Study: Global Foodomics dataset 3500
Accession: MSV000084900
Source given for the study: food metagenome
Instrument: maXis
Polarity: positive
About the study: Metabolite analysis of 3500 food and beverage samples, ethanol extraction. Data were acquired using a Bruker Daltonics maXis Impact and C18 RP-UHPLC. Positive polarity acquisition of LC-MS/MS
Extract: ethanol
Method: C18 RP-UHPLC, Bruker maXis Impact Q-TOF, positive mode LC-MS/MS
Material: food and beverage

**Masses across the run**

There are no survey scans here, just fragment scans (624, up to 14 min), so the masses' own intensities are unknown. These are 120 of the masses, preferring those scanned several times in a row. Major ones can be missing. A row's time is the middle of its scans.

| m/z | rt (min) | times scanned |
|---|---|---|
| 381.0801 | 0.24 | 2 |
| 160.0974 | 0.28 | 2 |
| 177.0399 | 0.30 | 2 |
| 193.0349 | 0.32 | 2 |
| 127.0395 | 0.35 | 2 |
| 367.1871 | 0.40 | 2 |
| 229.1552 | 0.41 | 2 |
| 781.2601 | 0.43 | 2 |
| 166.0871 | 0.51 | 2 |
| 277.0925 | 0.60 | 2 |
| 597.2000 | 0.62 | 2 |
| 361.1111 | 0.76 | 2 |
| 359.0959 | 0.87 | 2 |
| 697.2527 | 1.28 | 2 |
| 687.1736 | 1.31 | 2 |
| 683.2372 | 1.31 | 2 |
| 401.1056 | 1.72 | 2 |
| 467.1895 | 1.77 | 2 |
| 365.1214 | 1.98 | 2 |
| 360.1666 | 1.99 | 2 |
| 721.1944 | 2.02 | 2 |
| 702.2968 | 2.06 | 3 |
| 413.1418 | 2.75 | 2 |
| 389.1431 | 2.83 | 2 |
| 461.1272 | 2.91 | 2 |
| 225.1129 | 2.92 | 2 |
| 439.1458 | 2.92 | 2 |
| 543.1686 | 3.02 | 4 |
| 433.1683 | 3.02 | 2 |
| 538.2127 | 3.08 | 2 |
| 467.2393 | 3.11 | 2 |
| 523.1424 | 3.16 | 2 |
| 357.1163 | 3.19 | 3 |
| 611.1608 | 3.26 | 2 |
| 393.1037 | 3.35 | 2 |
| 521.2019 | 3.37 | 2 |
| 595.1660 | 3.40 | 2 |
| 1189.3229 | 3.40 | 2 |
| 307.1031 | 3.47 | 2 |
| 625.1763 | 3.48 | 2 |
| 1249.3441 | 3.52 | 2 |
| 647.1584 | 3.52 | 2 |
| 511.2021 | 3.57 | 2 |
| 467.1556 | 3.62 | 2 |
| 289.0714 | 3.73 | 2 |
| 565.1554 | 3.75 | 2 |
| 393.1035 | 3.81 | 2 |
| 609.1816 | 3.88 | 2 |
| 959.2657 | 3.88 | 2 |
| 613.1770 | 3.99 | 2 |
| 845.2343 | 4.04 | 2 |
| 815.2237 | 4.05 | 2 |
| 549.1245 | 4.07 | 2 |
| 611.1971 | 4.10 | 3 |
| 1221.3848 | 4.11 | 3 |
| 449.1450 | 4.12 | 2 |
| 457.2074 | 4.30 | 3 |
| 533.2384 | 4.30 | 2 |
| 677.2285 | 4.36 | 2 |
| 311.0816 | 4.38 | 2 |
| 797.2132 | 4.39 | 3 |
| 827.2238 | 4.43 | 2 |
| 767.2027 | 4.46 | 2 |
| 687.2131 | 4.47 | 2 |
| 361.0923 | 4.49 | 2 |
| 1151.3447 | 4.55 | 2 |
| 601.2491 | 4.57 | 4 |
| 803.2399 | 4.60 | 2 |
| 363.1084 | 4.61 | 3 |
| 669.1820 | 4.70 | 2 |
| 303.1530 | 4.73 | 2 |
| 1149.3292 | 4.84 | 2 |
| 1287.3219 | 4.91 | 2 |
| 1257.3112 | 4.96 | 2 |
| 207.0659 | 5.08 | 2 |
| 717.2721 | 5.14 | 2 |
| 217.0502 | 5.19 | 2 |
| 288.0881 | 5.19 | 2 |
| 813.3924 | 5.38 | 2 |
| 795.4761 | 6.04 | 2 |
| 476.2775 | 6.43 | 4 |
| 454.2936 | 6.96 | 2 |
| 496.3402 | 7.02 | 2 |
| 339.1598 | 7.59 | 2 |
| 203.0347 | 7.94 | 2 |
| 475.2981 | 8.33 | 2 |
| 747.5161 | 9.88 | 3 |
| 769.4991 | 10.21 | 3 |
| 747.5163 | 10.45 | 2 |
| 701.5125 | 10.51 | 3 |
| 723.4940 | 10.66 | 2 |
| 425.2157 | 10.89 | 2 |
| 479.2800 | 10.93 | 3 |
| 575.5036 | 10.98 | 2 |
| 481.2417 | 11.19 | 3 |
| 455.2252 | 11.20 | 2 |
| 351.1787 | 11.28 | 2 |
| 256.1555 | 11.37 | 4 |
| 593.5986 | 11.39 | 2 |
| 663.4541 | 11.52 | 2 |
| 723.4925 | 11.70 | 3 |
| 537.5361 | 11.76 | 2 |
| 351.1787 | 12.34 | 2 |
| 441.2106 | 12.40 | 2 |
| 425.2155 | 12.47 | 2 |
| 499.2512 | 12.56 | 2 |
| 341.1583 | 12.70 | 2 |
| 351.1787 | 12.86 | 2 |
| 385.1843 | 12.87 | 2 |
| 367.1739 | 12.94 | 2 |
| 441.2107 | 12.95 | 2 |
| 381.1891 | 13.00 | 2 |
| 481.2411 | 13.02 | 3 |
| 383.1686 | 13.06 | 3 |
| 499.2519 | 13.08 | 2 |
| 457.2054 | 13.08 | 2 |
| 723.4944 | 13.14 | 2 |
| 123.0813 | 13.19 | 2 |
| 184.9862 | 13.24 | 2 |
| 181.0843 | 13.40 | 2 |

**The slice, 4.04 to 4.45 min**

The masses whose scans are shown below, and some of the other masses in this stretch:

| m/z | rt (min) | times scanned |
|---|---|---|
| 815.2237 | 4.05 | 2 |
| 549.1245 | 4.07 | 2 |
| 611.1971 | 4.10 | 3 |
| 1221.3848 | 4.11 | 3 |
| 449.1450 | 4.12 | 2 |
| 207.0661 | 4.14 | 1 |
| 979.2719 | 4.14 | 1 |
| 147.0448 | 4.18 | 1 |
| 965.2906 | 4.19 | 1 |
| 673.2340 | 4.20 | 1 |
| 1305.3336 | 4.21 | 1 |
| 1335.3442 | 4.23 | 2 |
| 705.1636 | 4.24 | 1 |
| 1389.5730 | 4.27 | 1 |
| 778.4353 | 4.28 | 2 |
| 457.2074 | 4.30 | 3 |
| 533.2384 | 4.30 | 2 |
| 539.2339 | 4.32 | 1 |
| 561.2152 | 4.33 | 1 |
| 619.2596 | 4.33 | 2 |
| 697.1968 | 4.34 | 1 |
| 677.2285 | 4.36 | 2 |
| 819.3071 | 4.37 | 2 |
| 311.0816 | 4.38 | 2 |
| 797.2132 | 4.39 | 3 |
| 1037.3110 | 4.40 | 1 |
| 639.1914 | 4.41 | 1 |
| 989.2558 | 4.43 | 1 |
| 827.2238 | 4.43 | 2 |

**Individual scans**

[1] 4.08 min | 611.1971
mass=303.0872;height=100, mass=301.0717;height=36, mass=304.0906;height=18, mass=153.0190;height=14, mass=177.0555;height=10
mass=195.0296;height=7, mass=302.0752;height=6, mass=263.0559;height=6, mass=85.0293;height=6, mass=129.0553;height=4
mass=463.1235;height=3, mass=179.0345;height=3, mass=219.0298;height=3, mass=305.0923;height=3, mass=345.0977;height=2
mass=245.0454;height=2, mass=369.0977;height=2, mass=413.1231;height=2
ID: Hesperidin, C28H34O15, [M+H]+, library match (level 2). SMILES COc1ccc(C2CC(=O)c3c(O)cc(OC4OC(COC5OC(C)C(O)C(O)C5O)C(O)C(O)C4O)cc3O2)cc1O Ambiguous: Neohesperidin (COc1ccc(C2CC(=O)c3c(O)cc(OC4OC(CO)C(O)C(O)C4OC4OC(C)C(O)C(O)C4O)cc3O2)cc1O) fits too.
Annotated peaks: 413.1231: C22H21O8+ | 369.0977: C20H17O7+ | 345.0977: C18H17O7+ | 303.0872: C16H15O6+ | 301.0717: C16H13O6+ | 263.0559: C13H11O6+ | 245.0454: C13H9O5+ | 219.0298: C11H7O5+ | 195.0296: C9H7O5+ | 179.0345: C9H7O4+ | 177.0555: C10H9O3+ | 153.0190: C7H5O4+ | 129.0553: C6H9O3+ | 85.0293: C4H5O2+

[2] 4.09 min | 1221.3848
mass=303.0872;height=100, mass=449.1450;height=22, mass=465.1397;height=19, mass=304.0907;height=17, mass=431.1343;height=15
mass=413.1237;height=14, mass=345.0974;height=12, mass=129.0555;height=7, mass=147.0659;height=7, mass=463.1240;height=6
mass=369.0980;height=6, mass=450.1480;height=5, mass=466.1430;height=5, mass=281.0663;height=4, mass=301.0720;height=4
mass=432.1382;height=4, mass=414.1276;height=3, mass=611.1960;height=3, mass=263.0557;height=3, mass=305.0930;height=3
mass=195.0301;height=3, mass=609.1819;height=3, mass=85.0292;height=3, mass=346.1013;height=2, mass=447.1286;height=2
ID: Appears at about the same time as scan 1, and together they fit one molecule, C28H34O15, as [M+H]+ there and [2M+H]+ here. So this ion is probably C56H69O30+.
Ranked candidates for C28H34O15 [2M+H]+: Hesperidin, COc1ccc(C2CC(=O)c3c(O)cc(OC4OC(COC5OC(C)C(O)C(O)C5O)C(O)C(O)C4O)cc3O2)cc1O: 24% | Neohesperidin, COc1ccc(C2CC(=O)c3c(O)cc(OC4OC(CO)C(O)C(O)C4OC4OC(C)C(O)C(O)C4O)cc3O2)cc1O: 15% | something else: 61%
Annotated peaks: 465.1397: C22H25O11+ | 463.1240: C22H23O11+ | 449.1450: C22H25O10+ | 431.1343: C22H23O9+ | 413.1237: C22H21O8+ | 369.0980: C20H17O7+ | 345.0974: C18H17O7+ | 303.0872: C16H15O6+ | 301.0720: C16H13O6+ | 281.0663: C13H13O7+ | 147.0659: C6H11O4+ | 129.0555: C6H9O3+

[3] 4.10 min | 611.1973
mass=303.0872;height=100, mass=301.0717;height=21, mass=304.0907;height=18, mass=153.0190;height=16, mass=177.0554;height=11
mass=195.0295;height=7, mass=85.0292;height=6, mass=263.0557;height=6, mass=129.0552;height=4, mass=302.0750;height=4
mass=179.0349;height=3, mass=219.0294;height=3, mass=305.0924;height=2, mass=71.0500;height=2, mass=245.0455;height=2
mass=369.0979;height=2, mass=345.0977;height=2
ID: Neutral formula C28H34O15 ([M+H]+); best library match Hesperidin, SMILES COc1ccc(C2CC(=O)c3c(O)cc(OC4OC(COC5OC(C)C(O)C(O)C5O)C(O)C(O)C4O)cc3O2)cc1O. Alternative with the same formula: Neohesperidin (COc1ccc(C2CC(=O)c3c(O)cc(OC4OC(CO)C(O)C(O)C4OC4OC(C)C(O)C(O)C4O)cc3O2)cc1O).
Annotated peaks: 369.0979: C20H17O7+ | 345.0977: C18H17O7+ | 303.0872: C16H15O6+ | 301.0717: C16H13O6+ | 263.0557: C13H11O6+ | 245.0455: C13H9O5+ | 219.0294: C11H7O5+ | 195.0295: C9H7O5+ | 179.0349: C9H7O4+ | 177.0554: C10H9O3+ | 153.0190: C7H5O4+ | 129.0552: C6H9O3+ | 85.0292: C4H5O2+ | 71.0500: C4H7O+

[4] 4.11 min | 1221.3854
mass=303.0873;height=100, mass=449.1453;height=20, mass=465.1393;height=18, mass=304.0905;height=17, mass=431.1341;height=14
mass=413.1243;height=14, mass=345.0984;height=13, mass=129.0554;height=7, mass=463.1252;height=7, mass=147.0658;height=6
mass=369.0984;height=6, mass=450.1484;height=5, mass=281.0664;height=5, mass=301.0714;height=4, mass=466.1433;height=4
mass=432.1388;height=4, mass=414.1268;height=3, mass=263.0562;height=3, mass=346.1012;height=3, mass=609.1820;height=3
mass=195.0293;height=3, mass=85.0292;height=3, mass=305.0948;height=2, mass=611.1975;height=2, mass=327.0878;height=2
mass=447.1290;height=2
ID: Comes out with scan 1, and the two masses fit one molecule, C28H34O15, as [M+H]+ there and [2M+H]+ here. That would make the ion C56H69O30+.
Annotated peaks: 465.1393: C22H25O11+ | 463.1252: C22H23O11+ | 449.1453: C22H25O10+ | 431.1341: C22H23O9+ | 413.1243: C22H21O8+ | 369.0984: C20H17O7+ | 345.0984: C18H17O7+ | 303.0873: C16H15O6+ | 301.0714: C16H13O6+ | 281.0664: C13H13O7+ | 147.0658: C6H11O4+ | 129.0554: C6H9O3+

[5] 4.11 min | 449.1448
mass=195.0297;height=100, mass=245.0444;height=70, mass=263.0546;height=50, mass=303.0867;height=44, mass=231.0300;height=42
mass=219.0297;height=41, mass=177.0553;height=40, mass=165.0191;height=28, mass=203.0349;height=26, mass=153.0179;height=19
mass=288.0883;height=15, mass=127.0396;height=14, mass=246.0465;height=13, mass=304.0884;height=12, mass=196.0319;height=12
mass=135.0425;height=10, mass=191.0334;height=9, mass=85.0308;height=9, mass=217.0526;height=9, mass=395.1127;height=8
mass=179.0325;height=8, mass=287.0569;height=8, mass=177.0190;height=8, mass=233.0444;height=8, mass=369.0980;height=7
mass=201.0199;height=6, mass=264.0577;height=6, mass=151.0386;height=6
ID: Ion formula C22H25O10+; adduct and structure open. (p = 1.00). Likely class: Flavonoids. Possibly formed in the source.
Annotated peaks: 395.1127: C22H19O7+ | 369.0980: C20H17O7+ | 303.0867: C16H15O6+ | 287.0569: C15H11O6+ | 263.0546: C13H11O6+ | 245.0444: C13H9O5+ | 233.0444: C12H9O5+ | 231.0300: C12H7O5+ | 219.0297: C11H7O5+ | 203.0349: C11H7O4+ | 195.0297: C9H7O5+ | 191.0334: C10H7O4+ | 177.0553: C10H9O3+ | 177.0190: C9H5O4+ | 165.0191: C8H5O4+ | 153.0179: C7H5O4+ | 151.0386: C8H7O3+ | 127.0396: C6H7O3+

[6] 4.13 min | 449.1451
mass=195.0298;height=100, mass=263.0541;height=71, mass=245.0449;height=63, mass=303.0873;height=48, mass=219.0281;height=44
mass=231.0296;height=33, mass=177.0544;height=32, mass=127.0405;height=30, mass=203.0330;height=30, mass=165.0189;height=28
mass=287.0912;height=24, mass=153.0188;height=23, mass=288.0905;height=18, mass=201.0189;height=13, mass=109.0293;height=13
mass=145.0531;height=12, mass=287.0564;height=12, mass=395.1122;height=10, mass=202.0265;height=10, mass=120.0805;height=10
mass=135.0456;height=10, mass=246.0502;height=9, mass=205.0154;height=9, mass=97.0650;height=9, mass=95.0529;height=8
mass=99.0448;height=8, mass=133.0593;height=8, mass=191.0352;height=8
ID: Ion formula C22H25O10+; adduct and structure open. Possibly formed in the source. (p = 1.00).
Annotated peaks: 395.1122: C22H19O7+ | 303.0873: C16H15O6+ | 287.0912: C16H15O5+ | 287.0564: C15H11O6+ | 263.0541: C13H11O6+ | 245.0449: C13H9O5+ | 231.0296: C12H7O5+ | 219.0281: C11H7O5+ | 195.0298: C9H7O5+ | 191.0352: C10H7O4+ | 177.0544: C10H9O3+ | 165.0189: C8H5O4+ | 153.0188: C7H5O4+ | 135.0456: C8H7O2+ | 127.0405: C6H7O3+ | 109.0293: C6H5O2+ | 99.0448: C5H7O2+ | 97.0650: C6H9O+

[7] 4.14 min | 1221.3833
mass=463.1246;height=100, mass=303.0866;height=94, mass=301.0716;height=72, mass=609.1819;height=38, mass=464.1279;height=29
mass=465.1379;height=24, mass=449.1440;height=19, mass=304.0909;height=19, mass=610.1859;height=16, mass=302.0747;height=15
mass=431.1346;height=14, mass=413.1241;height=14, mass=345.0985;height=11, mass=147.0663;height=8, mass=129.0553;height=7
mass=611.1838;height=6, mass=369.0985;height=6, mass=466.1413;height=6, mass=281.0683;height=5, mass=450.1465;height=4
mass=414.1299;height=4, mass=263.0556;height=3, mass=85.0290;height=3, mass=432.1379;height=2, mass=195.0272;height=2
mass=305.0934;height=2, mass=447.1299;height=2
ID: Comes out with scan 1, and together they fit one molecule, C28H34O15, as [M+H]+ there and [2M+H]+ here. So this ion is probably C56H69O30+.
Ranked candidates for C28H34O15 [2M+H]+: Hesperidin, COc1ccc(C2CC(=O)c3c(O)cc(OC4OC(COC5OC(C)C(O)C(O)C5O)C(O)C(O)C4O)cc3O2)cc1O: 12% | Neohesperidin, COc1ccc(C2CC(=O)c3c(O)cc(OC4OC(CO)C(O)C(O)C4OC4OC(C)C(O)C(O)C4O)cc3O2)cc1O: 3% | something else: 85%
Annotated peaks: 463.1246: C22H23O11+ | 449.1440: C22H25O10+ | 431.1346: C22H23O9+ | 413.1241: C22H21O8+ | 369.0985: C20H17O7+ | 345.0985: C18H17O7+ | 303.0866: C16H15O6+ | 301.0716: C16H13O6+ | 281.0683: C13H13O7+ | 147.0663: C6H11O4+ | 129.0553: C6H9O3+

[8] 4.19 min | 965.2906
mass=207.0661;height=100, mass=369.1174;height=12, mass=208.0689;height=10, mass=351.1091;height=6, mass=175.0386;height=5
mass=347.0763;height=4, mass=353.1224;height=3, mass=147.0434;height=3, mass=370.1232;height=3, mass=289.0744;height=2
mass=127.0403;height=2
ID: Best ion formula, uncertain: C44H53O24+. (p = 0.56).
Annotated peaks: 369.1174: C17H21O9+ | 351.1091: C17H19O8+ | 207.0661: C11H11O4+ | 175.0386: C10H7O3+

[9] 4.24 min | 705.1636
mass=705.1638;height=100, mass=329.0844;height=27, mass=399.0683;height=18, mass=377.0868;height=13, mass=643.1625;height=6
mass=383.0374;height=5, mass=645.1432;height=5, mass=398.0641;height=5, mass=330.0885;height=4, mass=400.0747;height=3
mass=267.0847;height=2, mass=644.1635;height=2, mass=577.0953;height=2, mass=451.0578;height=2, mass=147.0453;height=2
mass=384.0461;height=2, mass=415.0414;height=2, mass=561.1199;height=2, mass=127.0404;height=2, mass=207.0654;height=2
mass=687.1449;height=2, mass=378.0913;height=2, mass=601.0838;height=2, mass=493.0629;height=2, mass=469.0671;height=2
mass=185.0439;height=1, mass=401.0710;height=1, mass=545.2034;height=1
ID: Likely formula C30H34O18 ([M+Na]+, ion C30H34NaO18+). (p = 0.95).
Annotated peaks: 705.1638: C30H34NaO18+ precursor | 645.1432: C28H30NaO16+ | 643.1625: C29H32NaO15+ | 561.1199: C24H26NaO14+ | 469.0671: C19H17O14+ | 399.0683: C18H16NaO9+ | 267.0847: C11H16NaO6+ | 207.0654: C11H11O4+ | 147.0453: C9H7O2+ | 127.0404: C6H7O3+

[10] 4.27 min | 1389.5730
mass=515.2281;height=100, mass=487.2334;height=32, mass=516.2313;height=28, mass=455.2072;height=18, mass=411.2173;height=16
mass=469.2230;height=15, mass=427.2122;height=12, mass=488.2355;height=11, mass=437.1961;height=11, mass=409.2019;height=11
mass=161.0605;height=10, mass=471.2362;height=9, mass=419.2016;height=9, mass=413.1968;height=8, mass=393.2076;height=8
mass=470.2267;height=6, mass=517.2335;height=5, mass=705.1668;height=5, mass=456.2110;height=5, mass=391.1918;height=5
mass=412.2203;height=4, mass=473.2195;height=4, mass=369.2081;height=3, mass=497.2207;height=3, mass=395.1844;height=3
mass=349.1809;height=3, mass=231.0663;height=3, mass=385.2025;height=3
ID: Best ion formula, uncertain: C68H93O30+. (p = 0.63).
Ranked candidates for C34H46O15 [2M+H]+: Nomilin glucoside, CC(=O)OC1CC(=O)OC(C)(C)C2CC(=O)C3(C)C(CCC(C)(C(OC4OC(CO)C(O)C(O)C4O)c4ccoc4)C34OC4C(=O)O)C12C: 16% | CC(=O)OC(CC(=O)O)C1(C)C(C(C)(C)OC2OC(CO)C(O)C(O)C2O)CC(=O)C2(C)C1CCC1(C)C(c3ccoc3)OC(=O)C3OC312: 5% | something else: 79%
Annotated peaks: 487.2334: C27H35O8+ | 469.2230: C27H33O7+ | 455.2072: C26H31O7+ | 437.1961: C26H29O6+ | 427.2122: C25H31O6+ | 419.2016: C30H27O2+ | 413.1968: C24H29O6+ | 411.2173: C25H31O5+ | 409.2019: C25H29O5+ | 393.2076: C25H29O4+ | 391.1918: C25H27O4+ | 161.0605: C10H9O2+

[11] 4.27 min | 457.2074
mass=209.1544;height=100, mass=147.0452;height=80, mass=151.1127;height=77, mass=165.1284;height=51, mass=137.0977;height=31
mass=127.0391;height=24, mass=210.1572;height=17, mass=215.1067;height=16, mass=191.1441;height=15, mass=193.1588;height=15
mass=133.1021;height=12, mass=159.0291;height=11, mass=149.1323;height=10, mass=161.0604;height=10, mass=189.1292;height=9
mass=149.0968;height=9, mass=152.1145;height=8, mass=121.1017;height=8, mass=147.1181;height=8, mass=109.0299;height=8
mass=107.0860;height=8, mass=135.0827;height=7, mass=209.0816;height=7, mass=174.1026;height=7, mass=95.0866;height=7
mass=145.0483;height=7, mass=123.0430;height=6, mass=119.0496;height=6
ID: Ion formula C22H33O10+; adduct and structure open. (p = 0.96).
Annotated peaks: 215.1067: C14H15O2+ | 209.1544: C13H21O2+ | 209.0816: C11H13O4+ | 193.1588: C13H21O+ | 191.1441: C13H19O+ | 189.1292: C13H17O+ | 165.1284: C11H17O+ | 161.0604: C10H9O2+ | 159.0291: C6H7O5+ | 151.1127: C10H15O+ | 149.1323: C11H17+ | 149.0968: C10H13O+ | 147.1181: C11H15+ | 147.0452: C9H7O2+ | 137.0977: C9H13O+ | 133.1021: C10H13+ | 127.0391: C6H7O3+ | 121.1017: C9H13+ | 119.0496: C8H7O+ | 109.0299: C6H5O2+ | 107.0860: C8H11+ | 95.0866: C7H11+

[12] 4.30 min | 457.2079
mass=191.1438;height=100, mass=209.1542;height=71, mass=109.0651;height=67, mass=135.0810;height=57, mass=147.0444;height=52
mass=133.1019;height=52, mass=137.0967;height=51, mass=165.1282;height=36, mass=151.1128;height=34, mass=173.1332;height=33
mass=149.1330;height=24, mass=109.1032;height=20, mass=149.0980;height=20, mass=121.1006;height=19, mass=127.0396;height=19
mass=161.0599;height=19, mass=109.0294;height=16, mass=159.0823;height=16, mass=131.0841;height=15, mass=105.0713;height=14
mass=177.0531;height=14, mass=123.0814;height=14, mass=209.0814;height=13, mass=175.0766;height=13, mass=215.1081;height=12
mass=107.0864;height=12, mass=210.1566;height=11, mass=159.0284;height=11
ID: Ion formula C22H33O10+; adduct and structure open. (p = 0.99).
Annotated peaks: 215.1081: C14H15O2+ | 209.1542: C13H21O2+ | 209.0814: C11H13O4+ | 191.1438: C13H19O+ | 175.0766: C11H11O2+ | 173.1332: C13H17+ | 165.1282: C11H17O+ | 161.0599: C10H9O2+ | 159.0823: C11H11O+ | 159.0284: C6H7O5+ | 151.1128: C10H15O+ | 149.1330: C11H17+ | 149.0980: C10H13O+ | 147.0444: C9H7O2+ | 137.0967: C9H13O+ | 135.0810: C9H11O+ | 133.1019: C10H13+ | 127.0396: C6H7O3+ | 123.0814: C8H11O+ | 121.1006: C9H13+ | 109.0651: C7H9O+ | 109.0294: C6H5O2+ | 107.0864: C8H11+ | 105.0713: C8H9+

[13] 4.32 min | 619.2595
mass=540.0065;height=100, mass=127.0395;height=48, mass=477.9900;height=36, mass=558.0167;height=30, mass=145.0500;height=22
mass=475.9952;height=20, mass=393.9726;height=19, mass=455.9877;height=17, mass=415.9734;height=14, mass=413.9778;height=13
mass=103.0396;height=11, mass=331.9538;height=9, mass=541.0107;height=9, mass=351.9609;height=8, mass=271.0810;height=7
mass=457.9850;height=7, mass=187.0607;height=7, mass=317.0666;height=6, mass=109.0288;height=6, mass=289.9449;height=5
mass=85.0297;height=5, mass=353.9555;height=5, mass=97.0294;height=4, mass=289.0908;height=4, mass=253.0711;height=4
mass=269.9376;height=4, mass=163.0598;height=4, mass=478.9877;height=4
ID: Likely formula C28H42O15 ([M+H]+, ion C28H43O15+). Much of the strong signal is not assigned to this ion.

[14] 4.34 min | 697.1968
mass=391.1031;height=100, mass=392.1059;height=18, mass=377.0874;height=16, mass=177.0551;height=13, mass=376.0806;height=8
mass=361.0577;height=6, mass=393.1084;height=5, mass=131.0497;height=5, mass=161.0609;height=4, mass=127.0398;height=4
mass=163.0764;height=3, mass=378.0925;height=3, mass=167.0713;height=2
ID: Likely formula C31H36O18 ([M+H]+, ion C31H37O18+). (p = 0.92).
Ranked candidates for C31H36O18 [M+H]+: COc1cc(-c2oc3c(OC)c(O)c(OC)c(OC)c3c(=O)c2OC2OC(COC(=O)CC(C)(O)CC(=O)O)C(O)C(O)C2O)ccc1O: 26% | something else: 74%
Annotated peaks: 391.1031: C19H19O9+ | 377.0874: C18H17O9+ | 361.0577: C17H13O9+ | 177.0551: C10H9O3+ | 161.0609: C10H9O2+ | 131.0497: C9H7O+

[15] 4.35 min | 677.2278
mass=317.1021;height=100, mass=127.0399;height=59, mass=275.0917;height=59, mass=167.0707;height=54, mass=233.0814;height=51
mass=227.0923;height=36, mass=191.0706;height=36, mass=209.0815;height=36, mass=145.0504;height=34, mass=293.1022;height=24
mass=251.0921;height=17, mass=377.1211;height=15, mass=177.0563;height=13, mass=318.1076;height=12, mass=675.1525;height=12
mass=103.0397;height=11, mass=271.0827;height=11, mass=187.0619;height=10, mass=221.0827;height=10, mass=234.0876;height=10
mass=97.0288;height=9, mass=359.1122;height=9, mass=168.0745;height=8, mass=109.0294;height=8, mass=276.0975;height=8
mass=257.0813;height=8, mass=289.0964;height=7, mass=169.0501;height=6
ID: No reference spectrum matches. Formula candidates: C36H37O13+, score 0.10. Fragments with one fitting formula: 103.0397 C4H7O3+.

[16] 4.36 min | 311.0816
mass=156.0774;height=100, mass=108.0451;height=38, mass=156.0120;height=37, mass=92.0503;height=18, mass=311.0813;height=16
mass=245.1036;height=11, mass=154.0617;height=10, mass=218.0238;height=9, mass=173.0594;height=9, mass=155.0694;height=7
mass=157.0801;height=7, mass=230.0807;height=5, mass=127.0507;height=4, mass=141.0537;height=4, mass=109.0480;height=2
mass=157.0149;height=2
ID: Ion formula C12H15N4O4S+; adduct and structure open. (p = 1.00).
Annotated peaks: 311.0813: C12H15N4O4S+ precursor | 245.1036: C12H13N4O2+ | 218.0238: C6H8N3O4S+ | 156.0774: C6H10N3O2+ | 156.0120: C6H6NO2S+ | 154.0617: C6H8N3O2+ | 127.0507: C5H7N2O2+ | 108.0451: C6H6NO+ | 92.0503: C6H6N+

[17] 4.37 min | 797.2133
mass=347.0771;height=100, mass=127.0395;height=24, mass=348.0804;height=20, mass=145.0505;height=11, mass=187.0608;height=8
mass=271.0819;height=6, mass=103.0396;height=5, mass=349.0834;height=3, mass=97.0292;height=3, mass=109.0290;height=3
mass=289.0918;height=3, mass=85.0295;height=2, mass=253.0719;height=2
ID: Ion formula C35H41O21+; adduct and structure open. (p = 0.99).
Annotated peaks: 347.0771: C17H15O8+ | 271.0819: C12H15O7+ | 187.0608: C8H11O5+ | 145.0505: C6H9O4+ | 127.0395: C6H7O3+ | 103.0396: C4H7O3+

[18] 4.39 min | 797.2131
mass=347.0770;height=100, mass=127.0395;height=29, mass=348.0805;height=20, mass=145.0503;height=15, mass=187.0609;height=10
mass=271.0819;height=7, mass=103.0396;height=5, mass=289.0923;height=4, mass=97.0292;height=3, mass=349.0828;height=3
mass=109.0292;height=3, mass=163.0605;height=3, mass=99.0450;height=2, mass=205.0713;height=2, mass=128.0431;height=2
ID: Ion formula C35H41O21+; adduct and structure open. (p = 0.99).
Annotated peaks: 347.0770: C17H15O8+ | 271.0819: C12H15O7+ | 187.0609: C8H11O5+ | 145.0503: C6H9O4+ | 127.0395: C6H7O3+ | 103.0396: C4H7O3+

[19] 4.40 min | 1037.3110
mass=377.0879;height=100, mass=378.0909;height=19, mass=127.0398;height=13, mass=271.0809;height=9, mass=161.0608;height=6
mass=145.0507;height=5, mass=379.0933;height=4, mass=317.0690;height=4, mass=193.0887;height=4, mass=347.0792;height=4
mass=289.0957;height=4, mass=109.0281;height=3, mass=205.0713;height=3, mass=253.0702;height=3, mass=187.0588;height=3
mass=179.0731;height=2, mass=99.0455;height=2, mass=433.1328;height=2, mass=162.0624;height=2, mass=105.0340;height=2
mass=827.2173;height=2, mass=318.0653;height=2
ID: Best ion formula, uncertain: C47H55O26+. The selected precursor is its M+2 isotope peak. (p = 0.66)

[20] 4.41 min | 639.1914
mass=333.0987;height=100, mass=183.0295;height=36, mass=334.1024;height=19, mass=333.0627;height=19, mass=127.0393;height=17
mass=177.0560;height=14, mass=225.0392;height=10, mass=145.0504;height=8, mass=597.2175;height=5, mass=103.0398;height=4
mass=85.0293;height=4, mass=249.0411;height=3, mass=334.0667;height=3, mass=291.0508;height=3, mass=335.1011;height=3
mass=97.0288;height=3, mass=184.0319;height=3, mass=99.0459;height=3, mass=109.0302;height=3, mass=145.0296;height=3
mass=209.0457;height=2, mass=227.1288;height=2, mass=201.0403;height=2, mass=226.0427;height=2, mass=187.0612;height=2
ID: Likely formula C29H34O16 ([M+H]+, ion C29H35O16+). (p = 0.97).
Annotated peaks: 333.0987: C17H17O7+ | 333.0627: C16H13O8+ | 225.0392: C10H9O6+ | 183.0295: C8H7O5+ | 177.0560: C10H9O3+ | 145.0504: C6H9O4+ | 127.0393: C6H7O3+

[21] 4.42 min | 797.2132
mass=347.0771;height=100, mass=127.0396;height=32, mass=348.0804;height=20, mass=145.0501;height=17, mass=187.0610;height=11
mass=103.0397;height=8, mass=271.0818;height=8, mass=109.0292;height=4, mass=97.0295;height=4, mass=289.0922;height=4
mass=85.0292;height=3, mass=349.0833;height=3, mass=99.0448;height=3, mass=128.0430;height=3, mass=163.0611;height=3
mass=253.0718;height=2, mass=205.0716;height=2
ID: Ion formula C35H41O21+; adduct and structure open. (p = 0.99).
Annotated peaks: 347.0771: C17H15O8+ | 271.0818: C12H15O7+ | 187.0610: C8H11O5+ | 145.0501: C6H9O4+ | 127.0396: C6H7O3+ | 109.0292: C6H5O2+ | 103.0397: C4H7O3+

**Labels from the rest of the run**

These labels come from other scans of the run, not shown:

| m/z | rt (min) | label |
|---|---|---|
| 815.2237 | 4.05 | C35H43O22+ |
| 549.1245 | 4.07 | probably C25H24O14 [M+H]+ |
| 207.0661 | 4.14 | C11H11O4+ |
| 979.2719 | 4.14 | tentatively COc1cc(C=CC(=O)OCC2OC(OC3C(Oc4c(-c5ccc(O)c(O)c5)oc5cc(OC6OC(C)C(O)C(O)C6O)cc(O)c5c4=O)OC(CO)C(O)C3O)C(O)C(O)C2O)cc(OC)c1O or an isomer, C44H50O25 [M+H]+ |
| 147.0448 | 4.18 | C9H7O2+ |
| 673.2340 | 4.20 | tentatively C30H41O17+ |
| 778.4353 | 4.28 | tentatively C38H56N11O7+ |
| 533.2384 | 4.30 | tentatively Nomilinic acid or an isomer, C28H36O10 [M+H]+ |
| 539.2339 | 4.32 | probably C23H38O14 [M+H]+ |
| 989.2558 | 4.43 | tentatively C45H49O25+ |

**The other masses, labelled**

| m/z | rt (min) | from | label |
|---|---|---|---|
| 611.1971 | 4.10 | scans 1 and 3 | putatively Hesperidin or an isomer, C28H34O15 [M+H]+ |
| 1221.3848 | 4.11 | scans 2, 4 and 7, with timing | probably [2M+H]+ of the molecule that gives 611.1971 (putatively Hesperidin or an isomer) |
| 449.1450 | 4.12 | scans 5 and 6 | C22H25O10+ |
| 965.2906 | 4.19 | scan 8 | tentatively C44H53O24+ |
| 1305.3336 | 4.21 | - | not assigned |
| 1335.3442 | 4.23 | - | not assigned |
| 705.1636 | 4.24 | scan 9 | probably C30H34O18 [M+Na]+ |
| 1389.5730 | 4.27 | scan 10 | tentatively C68H93O30+ |
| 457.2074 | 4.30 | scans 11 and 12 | C22H33O10+ |
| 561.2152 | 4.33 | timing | probably [M+Na]+ of the molecule that gives 539.2339 (C23H38O14) |
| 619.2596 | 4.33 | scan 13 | probably C28H42O15 [M+H]+ (the spectrum may be mixed) |
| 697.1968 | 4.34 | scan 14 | probably C31H36O18 [M+H]+ |
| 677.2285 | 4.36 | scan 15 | not assigned |
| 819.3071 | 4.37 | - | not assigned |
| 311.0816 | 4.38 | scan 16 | C12H15N4O4S+ |
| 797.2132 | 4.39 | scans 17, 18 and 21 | C35H41O21+ |
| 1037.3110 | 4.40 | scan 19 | perhaps an isotope peak of C47H55O26+ |
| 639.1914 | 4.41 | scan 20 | probably C29H34O16 [M+H]+ |
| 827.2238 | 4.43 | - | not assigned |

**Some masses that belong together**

- At 4.10 min, 2 masses probably come from one molecule, putatively Hesperidin or an isomer (C28H34O15): 611.1971 [M+H]+ and 1221.3848 [2M+H]+.
- At 4.32 min, 2 masses probably come from one molecule, C23H38O14: 539.2339 [M+H]+ and 561.2152 [M+Na]+.